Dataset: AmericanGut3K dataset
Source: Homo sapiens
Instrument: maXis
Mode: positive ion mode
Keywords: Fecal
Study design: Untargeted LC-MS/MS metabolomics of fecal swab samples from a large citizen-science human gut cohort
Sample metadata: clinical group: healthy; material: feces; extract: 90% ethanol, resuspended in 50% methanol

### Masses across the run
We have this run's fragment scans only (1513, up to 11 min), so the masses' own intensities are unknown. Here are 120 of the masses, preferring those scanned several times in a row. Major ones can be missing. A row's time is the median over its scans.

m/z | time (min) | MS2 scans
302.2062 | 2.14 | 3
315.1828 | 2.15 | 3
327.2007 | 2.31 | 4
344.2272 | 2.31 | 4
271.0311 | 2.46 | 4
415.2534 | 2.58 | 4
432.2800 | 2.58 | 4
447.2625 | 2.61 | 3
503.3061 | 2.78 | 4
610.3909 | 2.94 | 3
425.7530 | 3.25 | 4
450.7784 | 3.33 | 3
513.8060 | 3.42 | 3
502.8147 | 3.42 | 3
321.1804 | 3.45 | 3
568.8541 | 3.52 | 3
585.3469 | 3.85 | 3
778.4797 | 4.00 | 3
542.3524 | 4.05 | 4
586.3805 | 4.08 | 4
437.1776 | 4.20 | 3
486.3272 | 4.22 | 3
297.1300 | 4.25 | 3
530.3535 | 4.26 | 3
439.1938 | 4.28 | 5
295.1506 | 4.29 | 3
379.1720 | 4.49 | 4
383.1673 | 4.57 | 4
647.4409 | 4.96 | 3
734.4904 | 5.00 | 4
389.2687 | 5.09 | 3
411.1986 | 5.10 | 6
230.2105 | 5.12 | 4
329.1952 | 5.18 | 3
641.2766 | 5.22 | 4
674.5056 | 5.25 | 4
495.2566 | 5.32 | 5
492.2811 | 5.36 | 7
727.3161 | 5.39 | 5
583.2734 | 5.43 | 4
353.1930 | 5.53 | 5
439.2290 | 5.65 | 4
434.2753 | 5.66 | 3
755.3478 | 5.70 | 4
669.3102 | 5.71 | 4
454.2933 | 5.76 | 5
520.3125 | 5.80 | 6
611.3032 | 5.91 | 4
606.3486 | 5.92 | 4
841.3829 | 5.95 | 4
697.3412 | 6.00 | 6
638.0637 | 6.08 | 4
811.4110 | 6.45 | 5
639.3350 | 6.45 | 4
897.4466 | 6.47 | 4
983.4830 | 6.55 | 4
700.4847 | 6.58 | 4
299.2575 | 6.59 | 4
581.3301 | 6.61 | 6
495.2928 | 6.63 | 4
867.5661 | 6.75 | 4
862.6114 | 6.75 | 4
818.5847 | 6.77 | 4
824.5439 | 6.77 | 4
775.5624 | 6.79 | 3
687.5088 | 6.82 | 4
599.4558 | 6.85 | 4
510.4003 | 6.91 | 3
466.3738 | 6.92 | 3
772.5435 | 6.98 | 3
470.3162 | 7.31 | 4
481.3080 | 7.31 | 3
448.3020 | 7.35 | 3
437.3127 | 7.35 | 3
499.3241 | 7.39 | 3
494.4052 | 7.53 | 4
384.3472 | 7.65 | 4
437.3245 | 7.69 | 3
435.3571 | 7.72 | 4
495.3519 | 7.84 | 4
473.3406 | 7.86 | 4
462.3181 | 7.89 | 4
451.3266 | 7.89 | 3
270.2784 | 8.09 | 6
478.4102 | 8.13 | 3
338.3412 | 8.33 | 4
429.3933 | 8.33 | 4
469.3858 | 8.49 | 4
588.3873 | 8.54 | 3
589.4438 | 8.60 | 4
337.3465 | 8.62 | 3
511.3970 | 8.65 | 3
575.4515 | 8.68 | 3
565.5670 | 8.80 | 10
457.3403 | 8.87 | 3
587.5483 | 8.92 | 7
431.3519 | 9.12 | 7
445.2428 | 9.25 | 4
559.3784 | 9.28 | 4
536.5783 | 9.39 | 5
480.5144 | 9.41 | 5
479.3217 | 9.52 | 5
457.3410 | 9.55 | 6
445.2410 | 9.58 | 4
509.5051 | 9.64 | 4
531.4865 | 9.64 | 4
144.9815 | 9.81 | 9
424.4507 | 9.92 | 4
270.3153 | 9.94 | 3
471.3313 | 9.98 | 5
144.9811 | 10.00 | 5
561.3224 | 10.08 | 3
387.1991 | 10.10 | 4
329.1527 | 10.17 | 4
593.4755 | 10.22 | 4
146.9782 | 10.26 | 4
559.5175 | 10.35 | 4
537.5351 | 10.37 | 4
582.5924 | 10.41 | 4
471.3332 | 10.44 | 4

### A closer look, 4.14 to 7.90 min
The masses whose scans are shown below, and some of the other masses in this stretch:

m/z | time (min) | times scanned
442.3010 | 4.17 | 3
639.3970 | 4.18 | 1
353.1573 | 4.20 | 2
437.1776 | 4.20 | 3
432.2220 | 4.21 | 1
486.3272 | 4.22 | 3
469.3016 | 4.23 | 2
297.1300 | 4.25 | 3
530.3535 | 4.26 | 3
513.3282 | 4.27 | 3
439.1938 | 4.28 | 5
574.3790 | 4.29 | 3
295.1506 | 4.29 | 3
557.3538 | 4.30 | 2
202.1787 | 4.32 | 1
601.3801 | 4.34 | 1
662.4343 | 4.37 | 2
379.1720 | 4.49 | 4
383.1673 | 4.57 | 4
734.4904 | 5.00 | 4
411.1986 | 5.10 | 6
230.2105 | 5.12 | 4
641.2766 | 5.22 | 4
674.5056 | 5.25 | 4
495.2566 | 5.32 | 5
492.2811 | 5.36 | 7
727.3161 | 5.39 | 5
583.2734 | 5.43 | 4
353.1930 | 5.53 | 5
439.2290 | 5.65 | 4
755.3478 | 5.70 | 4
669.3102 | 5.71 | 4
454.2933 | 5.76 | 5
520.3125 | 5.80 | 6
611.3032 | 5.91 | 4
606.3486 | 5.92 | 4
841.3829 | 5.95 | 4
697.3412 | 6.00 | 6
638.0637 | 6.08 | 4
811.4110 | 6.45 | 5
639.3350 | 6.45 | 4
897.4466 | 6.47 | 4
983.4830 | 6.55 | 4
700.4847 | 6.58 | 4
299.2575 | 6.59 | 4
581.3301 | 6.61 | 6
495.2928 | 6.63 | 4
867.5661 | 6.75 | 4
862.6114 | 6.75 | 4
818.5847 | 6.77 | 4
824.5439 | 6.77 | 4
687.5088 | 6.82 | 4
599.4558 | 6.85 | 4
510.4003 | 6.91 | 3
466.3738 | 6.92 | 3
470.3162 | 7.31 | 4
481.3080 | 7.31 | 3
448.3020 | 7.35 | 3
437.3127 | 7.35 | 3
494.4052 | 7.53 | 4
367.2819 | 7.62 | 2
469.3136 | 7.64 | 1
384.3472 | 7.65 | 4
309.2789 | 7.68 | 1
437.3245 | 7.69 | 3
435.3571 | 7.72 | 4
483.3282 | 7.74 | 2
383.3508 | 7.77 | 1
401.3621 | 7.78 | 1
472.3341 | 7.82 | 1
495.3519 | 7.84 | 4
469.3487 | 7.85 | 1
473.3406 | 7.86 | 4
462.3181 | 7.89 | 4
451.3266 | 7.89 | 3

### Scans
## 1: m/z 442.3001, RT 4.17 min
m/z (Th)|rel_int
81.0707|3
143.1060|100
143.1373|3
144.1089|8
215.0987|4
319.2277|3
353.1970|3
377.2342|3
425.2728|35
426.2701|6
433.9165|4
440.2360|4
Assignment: Best ion formula, uncertain: C20H44NO9+. This ion alone may not settle the call.
Peak formulas, by exact mass: 143.1060 C8H15O2+; 425.2728 C20H41O9+ loss of NH3; 426.2701 C19H40NO9+ loss of CH4

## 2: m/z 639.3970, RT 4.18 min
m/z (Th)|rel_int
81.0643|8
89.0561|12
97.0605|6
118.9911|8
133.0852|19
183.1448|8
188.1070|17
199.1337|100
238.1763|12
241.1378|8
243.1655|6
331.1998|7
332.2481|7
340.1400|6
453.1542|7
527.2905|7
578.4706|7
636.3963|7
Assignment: Best ion formula, uncertain: C31H59O13+. This scan alone may not settle the call.
Peak formulas, by exact mass: 133.0852 C6H13O3+; 199.1337 C11H19O3+

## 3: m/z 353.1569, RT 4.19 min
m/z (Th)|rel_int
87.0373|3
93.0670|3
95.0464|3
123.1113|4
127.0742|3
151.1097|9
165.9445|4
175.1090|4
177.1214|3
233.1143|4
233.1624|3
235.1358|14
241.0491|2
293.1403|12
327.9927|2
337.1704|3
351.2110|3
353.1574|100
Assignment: Best ion formula, uncertain: C16H26NaO7+.

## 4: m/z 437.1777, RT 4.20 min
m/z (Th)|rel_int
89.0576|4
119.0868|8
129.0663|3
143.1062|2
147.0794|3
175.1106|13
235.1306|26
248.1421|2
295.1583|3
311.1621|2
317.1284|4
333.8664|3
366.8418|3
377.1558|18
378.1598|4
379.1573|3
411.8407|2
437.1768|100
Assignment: Best ion formula, uncertain: C20H30NaO9+.
Peak formulas, by exact mass: 143.1062 C8H15O2+; 147.0794 C10H11O+; 175.1106 C12H15O+; 235.1306 C12H20NaO3+; 311.1621 C18H24NaO3+ loss of C2H6O6; 377.1558 C18H26NaO7+ loss of C2H4O2; 437.1768 C20H30NaO9+ (precursor)

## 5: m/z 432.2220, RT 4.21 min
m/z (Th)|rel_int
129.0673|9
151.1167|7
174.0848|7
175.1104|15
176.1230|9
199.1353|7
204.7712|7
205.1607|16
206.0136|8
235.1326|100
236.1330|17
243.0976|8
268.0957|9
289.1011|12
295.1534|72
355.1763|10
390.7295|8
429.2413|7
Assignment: Best ion formula, uncertain: C20H34NO9+. This scan alone may not settle the call.
Peak formulas, by exact mass: 175.1104 C12H15O+; 235.1326 C14H19O3+ loss of C6H15NO6; 295.1534 C16H23O5+ loss of C4H11NO4; 355.1763 C18H27O7+ loss of C2H7NO2

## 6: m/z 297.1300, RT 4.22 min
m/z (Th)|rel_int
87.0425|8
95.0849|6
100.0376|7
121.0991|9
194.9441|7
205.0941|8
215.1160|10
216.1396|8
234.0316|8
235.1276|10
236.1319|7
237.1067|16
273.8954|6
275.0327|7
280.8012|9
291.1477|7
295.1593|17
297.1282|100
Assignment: The ion is C13H22NaO6+. This scan alone may not settle the call.

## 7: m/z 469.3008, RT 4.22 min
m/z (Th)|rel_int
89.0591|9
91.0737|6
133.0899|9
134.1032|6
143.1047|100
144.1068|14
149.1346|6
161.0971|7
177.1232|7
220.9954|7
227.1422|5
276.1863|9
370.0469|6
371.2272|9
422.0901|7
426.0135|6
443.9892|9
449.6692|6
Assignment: Best ion formula, uncertain: C22H45O10+. This scan alone may not settle the call. Some main peaks are unassigned, so the spectrum may be mixed.

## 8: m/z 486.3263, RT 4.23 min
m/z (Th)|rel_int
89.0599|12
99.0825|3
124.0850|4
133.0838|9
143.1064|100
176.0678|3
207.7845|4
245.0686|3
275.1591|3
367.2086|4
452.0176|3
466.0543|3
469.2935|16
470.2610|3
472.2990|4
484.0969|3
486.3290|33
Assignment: Best ion formula, uncertain: C22H48NO10+. This ion alone may not settle the call.
Peak formulas, by exact mass: 89.0599 C4H9O2+; 143.1064 C8H15O2+; 486.3290 C22H48NO10+ (precursor)

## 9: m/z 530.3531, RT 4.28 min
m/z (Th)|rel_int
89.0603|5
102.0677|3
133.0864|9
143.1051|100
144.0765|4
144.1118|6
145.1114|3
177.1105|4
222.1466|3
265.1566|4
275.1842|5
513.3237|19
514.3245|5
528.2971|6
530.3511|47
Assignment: The ion is C24H52NO11+. This scan alone may not settle the call. Some main peaks are unassigned, so the spectrum may be mixed.

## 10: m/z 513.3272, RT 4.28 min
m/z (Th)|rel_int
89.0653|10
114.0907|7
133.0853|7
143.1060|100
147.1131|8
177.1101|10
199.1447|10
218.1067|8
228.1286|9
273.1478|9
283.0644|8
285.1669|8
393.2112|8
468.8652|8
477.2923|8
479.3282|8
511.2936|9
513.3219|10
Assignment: Best ion formula, uncertain: C24H49O11+.
Peak formulas, by exact mass: 133.0853 C6H13O3+; 143.1060 C8H15O2+; 273.1478 C17H21O3+; 513.3219 C24H49O11+ (precursor)
Candidates for C24H48O11 [M+H]+, with the chance of each: CCC(C)(C)C(=O)OCCOCCOCCOCCOCCOCCOCCOCCOCCO: 17%; CCCCCC(=O)OCCOCCOCCOCCOCCOCCOCCOCCOCCO: 4%; not listed: 79%

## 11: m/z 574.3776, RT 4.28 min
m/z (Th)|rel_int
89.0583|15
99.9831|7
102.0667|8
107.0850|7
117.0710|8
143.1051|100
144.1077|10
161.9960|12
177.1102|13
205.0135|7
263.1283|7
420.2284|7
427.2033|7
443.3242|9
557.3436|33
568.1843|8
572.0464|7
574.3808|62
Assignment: The ion is C26H56NO12+. This scan alone may not settle the call.

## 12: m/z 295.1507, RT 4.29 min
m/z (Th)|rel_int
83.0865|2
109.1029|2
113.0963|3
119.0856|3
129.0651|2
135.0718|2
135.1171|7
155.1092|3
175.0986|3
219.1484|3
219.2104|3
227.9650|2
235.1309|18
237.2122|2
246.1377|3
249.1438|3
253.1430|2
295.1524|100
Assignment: Likely formula C14H24O5 ([M+Na]+, ion C14H24NaO5+). This scan alone may not settle the call.
Peak formulas, by exact mass: 113.0963 C7H13O+ loss of C7H11NaO4; 119.0856 C9H11+; 135.1171 C10H15+ loss of C4H9NaO5; 235.1309 C12H20NaO3+ loss of C2H4O2; 253.1430 C14H21O4+; 295.1524 C14H24NaO5+ (precursor)
Candidates for C14H24O5 [M+Na]+, with the chance of each: CC(=O)OC1CC(C(C)(C)O)C(OC(C)=O)CC1C: 12%; CC(=O)OC1CC(C(C)C)CC(OC(C)=O)C1CO (in silico): 4%; not listed: 84%

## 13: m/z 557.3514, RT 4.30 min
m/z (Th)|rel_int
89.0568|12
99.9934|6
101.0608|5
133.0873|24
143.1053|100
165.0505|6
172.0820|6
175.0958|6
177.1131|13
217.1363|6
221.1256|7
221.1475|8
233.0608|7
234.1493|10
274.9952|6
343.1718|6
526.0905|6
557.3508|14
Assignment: The ion is C26H53O12+. This scan alone may not settle the call.

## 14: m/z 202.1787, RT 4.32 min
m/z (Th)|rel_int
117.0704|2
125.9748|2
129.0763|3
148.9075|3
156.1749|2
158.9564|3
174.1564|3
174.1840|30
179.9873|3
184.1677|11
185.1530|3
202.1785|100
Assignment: Likely formula C11H23NO2 ([M+H]+, ion C11H24NO2+). This scan alone may not settle the call.
Peak formulas, by exact mass: 156.1749 C10H22N+ loss of CH2O2; 174.1840 C10H24NO+ loss of CO; 185.1530 C11H21O2+ loss of NH3; 202.1785 C11H24NO2+ (precursor)
Candidates for C11H23NO2 [M+H]+, with the chance of each: 11-aminoundecanoicacid, NCCCCCCCCCCC(=O)O: 17%; not listed: 83%

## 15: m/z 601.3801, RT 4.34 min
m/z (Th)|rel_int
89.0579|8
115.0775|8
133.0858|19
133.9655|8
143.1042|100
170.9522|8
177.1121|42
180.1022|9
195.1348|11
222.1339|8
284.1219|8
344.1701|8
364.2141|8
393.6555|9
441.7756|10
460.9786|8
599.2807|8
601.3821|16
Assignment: Best ion formula, uncertain: C28H57O13+. This scan alone may not settle the call. Some main peaks are unassigned, so the spectrum may be mixed.

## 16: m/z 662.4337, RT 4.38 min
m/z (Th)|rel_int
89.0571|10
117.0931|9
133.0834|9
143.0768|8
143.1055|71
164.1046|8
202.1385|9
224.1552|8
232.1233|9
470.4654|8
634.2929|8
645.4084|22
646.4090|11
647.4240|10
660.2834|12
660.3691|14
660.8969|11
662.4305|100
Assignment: The ion is C30H64NO14+. This scan alone may not settle the call.
Peak formulas, by exact mass: 143.1055 C8H15O2+; 224.1552 C17H20+•; 232.1233 C18H16+•; 645.4084 C30H61O14+ loss of NH3; 662.4305 C30H64NO14+ (precursor)

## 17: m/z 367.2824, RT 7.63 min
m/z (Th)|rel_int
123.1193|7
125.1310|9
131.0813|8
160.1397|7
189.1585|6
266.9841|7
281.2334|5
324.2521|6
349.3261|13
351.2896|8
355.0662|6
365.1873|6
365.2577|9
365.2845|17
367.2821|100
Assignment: Best ion formula, uncertain: C20H40NaO4+. This scan alone may not settle the call.

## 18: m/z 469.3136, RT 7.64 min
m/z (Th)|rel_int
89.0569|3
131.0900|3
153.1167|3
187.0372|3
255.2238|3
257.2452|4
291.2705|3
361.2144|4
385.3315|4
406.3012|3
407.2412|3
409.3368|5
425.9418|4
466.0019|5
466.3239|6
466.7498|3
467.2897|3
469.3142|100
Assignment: Best ion formula, uncertain: C26H45O7+. This scan alone may not settle the call.

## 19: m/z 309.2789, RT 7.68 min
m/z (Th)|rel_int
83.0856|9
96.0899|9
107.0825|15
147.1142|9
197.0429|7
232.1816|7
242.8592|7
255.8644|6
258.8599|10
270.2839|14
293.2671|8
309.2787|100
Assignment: Best ion formula, uncertain: C20H37O2+.

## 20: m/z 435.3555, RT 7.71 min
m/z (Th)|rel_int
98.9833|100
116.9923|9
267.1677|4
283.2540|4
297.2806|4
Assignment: Best ion formula, uncertain: C24H48N2NaO3+. This scan alone may not settle the call.
Candidates for C24H48N2O3 [M+Na]+, with the chance of each: 2-amino-6-(octadecanoylamino)hexanoic acid, CCCCCCCCCCCCCCCCCC(=O)NCCCCC(N)C(=O)O: 33%; not listed: 67%

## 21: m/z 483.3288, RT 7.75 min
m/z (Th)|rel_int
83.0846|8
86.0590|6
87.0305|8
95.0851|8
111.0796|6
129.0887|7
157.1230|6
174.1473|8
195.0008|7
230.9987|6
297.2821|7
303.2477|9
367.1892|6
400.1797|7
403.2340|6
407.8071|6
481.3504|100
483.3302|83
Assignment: Small ions: 157.1230 C9H17O2+, 95.0851 C7H11+, 86.0590 C4H8NO+, 83.0846 C6H11+.

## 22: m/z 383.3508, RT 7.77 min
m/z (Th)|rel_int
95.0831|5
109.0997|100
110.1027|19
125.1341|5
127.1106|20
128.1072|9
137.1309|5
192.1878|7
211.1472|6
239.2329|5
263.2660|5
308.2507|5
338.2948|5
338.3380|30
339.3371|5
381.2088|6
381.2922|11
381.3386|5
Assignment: The ion is C24H47O3+. This scan alone may not settle the call.

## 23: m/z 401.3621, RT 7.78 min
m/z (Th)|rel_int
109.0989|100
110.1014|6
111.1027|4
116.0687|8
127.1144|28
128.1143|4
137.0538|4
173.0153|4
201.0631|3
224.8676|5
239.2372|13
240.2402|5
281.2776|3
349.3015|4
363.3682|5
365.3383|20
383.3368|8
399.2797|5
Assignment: The ion is C24H49O4+. This ion alone may not settle the call. Some main peaks are unassigned, so the spectrum may be mixed.

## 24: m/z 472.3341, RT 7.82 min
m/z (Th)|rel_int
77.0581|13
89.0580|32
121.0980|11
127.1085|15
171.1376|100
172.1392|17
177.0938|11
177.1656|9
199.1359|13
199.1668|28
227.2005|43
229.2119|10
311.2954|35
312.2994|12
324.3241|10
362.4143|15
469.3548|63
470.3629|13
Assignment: No annotation.

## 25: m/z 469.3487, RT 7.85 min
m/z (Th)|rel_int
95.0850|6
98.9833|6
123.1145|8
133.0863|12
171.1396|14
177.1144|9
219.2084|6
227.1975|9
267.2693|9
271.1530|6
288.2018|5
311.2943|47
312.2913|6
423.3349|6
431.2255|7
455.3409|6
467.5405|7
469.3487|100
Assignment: Small ions: 133.0863 C6H13O3+, 95.0850 C7H11+. Possible markers: 133.0863 (polyethylene glycol unit).

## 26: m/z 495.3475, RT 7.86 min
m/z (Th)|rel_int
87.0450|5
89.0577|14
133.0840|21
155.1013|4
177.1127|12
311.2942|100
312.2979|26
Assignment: Best ion formula, uncertain: C32H47O4+. This scan alone may not settle the call.
Peak formulas, by exact mass: 311.2942 C20H39O2+ loss of C12H8O2

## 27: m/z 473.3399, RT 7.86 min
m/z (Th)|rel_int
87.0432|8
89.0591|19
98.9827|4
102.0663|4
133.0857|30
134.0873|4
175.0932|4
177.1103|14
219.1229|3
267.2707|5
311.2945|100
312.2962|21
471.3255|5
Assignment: Small ions: 89.0591 C4H9O2+, 87.0432 C4H7O2+. Possible markers: 89.0591 (polyethylene glycol unit).

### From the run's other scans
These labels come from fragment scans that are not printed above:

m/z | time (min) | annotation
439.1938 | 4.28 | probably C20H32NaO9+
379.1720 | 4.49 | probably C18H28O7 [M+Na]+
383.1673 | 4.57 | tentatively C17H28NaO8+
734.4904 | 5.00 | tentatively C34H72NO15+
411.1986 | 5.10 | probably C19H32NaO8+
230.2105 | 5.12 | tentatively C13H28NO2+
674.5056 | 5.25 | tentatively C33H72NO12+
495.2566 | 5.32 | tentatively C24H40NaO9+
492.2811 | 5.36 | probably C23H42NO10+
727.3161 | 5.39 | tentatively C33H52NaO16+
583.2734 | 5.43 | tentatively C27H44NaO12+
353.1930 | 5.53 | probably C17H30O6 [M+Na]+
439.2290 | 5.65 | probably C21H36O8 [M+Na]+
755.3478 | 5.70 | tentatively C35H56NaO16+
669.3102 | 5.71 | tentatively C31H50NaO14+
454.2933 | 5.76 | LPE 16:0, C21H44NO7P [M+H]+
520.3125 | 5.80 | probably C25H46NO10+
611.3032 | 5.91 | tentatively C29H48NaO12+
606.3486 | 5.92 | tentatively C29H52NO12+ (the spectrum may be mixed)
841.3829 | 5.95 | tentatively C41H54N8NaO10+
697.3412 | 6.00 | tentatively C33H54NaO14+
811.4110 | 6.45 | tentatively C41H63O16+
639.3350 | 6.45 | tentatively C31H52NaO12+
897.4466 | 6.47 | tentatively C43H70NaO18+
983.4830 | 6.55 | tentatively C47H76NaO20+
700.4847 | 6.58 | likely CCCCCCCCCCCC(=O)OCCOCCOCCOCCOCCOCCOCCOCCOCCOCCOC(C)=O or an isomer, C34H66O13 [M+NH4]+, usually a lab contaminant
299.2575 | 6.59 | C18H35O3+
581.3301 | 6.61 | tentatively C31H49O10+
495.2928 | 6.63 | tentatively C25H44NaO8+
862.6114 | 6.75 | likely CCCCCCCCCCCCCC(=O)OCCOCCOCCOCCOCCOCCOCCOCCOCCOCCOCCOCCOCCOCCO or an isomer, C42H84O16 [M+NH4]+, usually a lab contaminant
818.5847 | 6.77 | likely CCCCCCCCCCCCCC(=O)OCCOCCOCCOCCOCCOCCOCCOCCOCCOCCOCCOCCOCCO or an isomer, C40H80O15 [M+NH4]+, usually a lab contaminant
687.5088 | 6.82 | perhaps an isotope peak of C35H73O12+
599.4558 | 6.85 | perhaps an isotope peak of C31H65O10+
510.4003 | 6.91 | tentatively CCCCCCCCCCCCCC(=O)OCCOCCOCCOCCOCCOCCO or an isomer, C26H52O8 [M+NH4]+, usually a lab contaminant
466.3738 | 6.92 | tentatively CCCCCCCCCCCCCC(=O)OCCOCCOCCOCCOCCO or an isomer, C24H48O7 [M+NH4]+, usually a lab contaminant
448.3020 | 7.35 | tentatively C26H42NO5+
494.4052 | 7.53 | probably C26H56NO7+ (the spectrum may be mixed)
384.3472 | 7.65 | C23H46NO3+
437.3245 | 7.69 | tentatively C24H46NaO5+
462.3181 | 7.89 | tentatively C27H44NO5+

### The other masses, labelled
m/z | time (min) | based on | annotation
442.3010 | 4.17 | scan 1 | tentatively C20H44NO9+
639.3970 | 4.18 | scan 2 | tentatively C31H59O13+
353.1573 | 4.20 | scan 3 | tentatively C16H26NaO7+
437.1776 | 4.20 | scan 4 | tentatively C20H30NaO9+
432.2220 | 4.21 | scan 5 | tentatively C20H34NO9+
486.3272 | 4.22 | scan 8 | tentatively C22H48NO10+
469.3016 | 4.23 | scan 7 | tentatively C22H45O10+ (the spectrum may be mixed)
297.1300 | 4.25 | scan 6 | probably C13H22NaO6+
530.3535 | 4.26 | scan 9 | probably C24H52NO11+ (the spectrum may be mixed)
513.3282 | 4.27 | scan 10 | tentatively C24H49O11+
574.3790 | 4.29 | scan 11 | probably C26H56NO12+
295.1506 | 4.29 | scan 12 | probably C14H24O5 [M+Na]+
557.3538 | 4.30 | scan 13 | probably C26H53O12+
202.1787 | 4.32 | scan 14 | probably C11H23NO2 [M+H]+
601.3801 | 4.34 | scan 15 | tentatively C28H57O13+ (the spectrum may be mixed)
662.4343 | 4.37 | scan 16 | probably C30H64NO14+
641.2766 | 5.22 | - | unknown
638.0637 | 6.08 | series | probably an ethoxylated polymer, in a series 44.026 Da apart in neutral mass
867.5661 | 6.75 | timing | probably [M+Na]+ of the molecule that gives 862.6114 (C42H84O16), usually a lab contaminant
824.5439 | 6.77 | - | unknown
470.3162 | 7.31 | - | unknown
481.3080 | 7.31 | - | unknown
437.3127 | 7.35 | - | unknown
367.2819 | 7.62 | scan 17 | tentatively C20H40NaO4+
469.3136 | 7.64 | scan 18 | tentatively C26H45O7+
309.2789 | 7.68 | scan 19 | tentatively C20H37O2+
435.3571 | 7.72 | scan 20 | tentatively C24H48N2NaO3+
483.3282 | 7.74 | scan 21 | unknown
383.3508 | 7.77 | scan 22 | probably C24H47O3+
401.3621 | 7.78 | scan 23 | probably C24H49O4+ (the spectrum may be mixed)
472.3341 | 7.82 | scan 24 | unknown
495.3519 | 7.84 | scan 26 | tentatively C32H47O4+
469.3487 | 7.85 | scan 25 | unknown
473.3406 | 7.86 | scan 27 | unknown
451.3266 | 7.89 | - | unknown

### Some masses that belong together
- At 6.75 min, 2 masses probably come from one molecule, likely CCCCCCCCCCCCCC(=O)OCCOCCOCCOCCOCCOCCOCCOCCOCCOCCOCCOCCOCCOCCO or an isomer (C42H84O16), usually a lab contaminant: 862.6114 [M+NH4]+ and 867.5661 [M+Na]+.